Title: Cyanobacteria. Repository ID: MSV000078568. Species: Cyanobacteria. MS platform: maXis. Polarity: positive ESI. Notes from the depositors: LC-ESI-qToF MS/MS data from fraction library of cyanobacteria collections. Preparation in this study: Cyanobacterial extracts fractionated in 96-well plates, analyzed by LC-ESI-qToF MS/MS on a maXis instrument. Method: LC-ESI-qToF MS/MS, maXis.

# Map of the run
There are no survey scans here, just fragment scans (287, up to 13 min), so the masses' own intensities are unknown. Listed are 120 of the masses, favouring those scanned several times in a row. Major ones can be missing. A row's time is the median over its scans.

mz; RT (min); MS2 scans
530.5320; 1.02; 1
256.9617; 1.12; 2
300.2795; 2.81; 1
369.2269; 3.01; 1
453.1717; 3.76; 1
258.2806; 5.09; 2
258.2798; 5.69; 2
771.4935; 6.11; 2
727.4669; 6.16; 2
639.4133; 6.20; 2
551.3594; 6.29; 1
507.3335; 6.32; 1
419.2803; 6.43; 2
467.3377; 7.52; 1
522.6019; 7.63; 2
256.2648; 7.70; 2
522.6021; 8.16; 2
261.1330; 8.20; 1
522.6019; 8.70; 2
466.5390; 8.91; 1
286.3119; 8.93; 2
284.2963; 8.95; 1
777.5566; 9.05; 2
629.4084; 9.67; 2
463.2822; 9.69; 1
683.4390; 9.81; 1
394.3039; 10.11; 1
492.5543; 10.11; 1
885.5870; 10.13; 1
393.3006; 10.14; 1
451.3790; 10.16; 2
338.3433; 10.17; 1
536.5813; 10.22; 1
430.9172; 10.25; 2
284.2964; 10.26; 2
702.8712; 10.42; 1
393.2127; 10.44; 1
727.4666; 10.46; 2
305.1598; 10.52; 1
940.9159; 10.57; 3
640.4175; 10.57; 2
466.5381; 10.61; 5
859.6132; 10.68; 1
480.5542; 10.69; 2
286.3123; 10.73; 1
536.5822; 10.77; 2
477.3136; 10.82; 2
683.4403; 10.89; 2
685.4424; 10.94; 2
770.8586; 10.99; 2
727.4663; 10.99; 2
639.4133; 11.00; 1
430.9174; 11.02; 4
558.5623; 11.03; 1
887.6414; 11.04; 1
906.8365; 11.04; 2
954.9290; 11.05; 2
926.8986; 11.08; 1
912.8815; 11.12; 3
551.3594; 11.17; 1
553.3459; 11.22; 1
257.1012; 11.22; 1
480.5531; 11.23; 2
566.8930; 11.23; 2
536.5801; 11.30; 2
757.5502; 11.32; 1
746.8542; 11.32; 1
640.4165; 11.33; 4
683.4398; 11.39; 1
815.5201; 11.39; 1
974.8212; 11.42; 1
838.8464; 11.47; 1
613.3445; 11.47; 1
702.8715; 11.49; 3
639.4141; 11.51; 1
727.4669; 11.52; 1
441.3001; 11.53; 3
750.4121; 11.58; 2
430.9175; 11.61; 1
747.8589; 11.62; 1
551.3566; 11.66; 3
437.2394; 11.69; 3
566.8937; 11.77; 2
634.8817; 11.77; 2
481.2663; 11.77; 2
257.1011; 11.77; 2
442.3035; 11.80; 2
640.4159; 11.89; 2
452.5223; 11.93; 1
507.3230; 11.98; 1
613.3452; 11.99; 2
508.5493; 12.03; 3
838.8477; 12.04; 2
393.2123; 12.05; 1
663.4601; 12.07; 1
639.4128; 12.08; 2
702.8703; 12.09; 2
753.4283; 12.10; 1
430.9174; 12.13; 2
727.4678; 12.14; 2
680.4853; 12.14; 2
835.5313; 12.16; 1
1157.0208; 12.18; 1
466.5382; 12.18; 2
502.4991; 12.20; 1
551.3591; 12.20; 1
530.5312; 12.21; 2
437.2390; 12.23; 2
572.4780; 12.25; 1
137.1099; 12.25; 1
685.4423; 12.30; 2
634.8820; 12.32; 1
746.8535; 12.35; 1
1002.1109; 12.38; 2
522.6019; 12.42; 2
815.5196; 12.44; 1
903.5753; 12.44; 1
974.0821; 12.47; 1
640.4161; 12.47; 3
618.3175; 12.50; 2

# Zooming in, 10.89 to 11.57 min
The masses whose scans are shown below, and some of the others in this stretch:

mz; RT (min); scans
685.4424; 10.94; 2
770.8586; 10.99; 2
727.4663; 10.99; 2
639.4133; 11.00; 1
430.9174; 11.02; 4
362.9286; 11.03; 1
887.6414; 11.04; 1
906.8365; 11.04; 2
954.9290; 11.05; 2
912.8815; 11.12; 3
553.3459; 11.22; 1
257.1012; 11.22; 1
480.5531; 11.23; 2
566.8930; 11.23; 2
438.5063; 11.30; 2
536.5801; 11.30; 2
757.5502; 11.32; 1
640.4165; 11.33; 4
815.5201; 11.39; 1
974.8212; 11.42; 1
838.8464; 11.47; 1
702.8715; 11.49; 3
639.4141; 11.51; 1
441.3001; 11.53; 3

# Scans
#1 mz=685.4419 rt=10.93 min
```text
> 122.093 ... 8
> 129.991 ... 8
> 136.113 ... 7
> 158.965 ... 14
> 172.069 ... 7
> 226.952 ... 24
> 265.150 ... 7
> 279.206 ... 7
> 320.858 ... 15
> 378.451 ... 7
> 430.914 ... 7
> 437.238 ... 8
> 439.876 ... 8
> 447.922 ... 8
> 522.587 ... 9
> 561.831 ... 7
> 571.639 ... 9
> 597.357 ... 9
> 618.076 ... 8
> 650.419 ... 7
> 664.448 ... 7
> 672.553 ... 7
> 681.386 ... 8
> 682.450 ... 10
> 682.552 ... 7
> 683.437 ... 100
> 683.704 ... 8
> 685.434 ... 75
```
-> Best ion formula, uncertain: C42H63NaO4P+. Another ion of the same compound would help confirm this. Some main peaks are unassigned, so the spectrum may be mixed.

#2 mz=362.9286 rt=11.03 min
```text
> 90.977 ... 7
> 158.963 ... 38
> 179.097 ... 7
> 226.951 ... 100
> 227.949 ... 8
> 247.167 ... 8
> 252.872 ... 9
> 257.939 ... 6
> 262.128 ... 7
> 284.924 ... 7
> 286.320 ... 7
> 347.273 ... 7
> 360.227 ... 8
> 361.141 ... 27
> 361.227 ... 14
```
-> Likely salt cluster ion. A better scan would help confirm this. (p = 0.56)

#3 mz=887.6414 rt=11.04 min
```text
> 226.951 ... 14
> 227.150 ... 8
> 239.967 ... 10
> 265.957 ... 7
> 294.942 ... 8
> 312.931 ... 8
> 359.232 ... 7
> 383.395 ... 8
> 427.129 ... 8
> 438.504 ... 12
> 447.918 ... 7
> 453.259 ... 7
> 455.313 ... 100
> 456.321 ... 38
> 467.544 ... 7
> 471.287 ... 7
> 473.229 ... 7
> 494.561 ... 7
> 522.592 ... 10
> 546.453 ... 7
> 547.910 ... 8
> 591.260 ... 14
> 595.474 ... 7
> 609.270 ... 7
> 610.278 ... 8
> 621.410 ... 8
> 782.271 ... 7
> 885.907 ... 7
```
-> Best ion formula, uncertain: C54H88NaO8+. A better scan would help confirm this. (p = 0.88)

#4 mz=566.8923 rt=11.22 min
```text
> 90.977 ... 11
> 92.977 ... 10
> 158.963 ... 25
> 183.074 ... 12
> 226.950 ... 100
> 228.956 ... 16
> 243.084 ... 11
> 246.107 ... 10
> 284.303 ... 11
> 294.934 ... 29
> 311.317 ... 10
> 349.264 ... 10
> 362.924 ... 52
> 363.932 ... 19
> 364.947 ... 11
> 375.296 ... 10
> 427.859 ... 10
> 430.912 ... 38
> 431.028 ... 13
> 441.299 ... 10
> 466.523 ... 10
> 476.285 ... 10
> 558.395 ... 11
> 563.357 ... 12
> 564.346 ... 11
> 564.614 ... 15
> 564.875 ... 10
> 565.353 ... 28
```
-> Likely salt cluster ion. A better scan would help confirm this. (p = 0.65)

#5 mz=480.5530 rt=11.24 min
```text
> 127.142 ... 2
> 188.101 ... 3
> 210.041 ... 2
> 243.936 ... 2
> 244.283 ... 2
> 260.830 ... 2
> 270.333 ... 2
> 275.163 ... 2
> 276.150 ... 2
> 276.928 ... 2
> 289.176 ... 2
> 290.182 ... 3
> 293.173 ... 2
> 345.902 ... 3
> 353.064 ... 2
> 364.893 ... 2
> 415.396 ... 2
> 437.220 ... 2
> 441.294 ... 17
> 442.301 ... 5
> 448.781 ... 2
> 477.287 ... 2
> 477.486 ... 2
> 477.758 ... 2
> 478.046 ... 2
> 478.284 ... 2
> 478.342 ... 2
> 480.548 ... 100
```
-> Best ion formula, uncertain: C33H70N+. A better scan would help confirm this.

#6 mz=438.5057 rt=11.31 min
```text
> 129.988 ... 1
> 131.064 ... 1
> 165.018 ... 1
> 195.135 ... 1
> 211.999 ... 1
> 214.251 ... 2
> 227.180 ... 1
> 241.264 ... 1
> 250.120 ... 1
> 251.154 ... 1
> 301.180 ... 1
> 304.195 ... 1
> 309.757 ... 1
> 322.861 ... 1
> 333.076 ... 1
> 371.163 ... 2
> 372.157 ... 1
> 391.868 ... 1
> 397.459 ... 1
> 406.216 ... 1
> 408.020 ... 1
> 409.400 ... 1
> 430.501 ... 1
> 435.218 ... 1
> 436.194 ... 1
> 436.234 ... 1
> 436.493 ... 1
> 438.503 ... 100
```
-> Best ion formula, uncertain: C30H64N+. A better scan would help confirm this.

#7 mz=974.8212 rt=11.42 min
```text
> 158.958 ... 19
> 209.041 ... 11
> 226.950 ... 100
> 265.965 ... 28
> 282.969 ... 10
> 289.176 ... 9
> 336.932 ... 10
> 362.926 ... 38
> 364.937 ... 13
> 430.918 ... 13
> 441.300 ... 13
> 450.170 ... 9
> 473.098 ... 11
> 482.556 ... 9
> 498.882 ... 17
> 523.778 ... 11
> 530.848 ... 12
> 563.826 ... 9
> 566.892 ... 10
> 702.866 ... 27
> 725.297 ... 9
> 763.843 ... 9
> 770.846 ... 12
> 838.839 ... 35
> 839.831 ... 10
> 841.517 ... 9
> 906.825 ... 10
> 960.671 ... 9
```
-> Best ion formula, uncertain: C63H108NO6+. A better scan would help confirm this. Some main peaks are unassigned, so the spectrum may be mixed.

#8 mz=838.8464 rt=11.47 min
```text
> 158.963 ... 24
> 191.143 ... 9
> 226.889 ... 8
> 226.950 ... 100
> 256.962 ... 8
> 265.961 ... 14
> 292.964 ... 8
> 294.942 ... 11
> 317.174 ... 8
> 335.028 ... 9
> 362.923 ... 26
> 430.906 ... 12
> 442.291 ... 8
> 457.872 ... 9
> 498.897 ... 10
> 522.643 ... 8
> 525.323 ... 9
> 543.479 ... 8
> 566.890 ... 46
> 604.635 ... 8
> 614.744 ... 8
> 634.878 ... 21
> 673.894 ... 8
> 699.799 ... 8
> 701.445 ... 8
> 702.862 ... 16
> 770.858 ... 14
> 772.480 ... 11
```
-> Likely salt cluster ion: C12H8O20F6Na11+. A better scan would help confirm this. (p = 0.85)

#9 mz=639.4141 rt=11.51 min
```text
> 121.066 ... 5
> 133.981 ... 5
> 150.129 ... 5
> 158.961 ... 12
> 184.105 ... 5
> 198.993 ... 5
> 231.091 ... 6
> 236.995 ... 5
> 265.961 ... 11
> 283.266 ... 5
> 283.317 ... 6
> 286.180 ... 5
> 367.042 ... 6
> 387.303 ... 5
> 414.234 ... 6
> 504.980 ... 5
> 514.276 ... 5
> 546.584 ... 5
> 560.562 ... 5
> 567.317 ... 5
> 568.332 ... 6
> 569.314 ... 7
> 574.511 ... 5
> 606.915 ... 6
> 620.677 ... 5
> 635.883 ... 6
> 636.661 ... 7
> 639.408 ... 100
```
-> Best ion formula, uncertain: C33H60NaO10+. A better scan would help confirm this.

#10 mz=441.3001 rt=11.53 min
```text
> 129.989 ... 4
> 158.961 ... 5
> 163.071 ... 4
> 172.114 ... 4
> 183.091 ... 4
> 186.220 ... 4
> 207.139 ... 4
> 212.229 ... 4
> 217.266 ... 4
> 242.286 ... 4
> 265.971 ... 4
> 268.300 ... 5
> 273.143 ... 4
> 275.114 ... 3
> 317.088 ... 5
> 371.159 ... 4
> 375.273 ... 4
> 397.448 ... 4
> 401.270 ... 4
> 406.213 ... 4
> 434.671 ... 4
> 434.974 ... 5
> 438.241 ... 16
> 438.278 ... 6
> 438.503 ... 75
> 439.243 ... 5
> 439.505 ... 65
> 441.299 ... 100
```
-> Best ion formula, uncertain: C26H42NaO4+. Some main peaks are unassigned, so the spectrum may be mixed.

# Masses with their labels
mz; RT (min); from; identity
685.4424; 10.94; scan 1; tentatively C42H63NaO4P+ (the spectrum may be mixed)
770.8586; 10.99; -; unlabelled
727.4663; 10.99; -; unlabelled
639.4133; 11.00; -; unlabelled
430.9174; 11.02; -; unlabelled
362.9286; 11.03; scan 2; probably a salt cluster ion
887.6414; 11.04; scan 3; tentatively C54H88NaO8+
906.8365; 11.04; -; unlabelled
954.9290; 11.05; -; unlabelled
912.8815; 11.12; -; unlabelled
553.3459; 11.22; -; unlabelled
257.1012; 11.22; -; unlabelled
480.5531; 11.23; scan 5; tentatively C33H70N+
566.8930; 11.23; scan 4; probably a salt cluster ion
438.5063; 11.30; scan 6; tentatively C30H64N+
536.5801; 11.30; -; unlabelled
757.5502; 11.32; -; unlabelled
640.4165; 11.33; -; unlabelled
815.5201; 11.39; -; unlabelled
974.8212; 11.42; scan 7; tentatively C63H108NO6+ (the spectrum may be mixed)
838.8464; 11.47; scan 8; probably a salt cluster ion
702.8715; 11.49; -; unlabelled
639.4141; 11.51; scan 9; tentatively C33H60NaO10+
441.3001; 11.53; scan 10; tentatively C26H42NaO4+ (the spectrum may be mixed)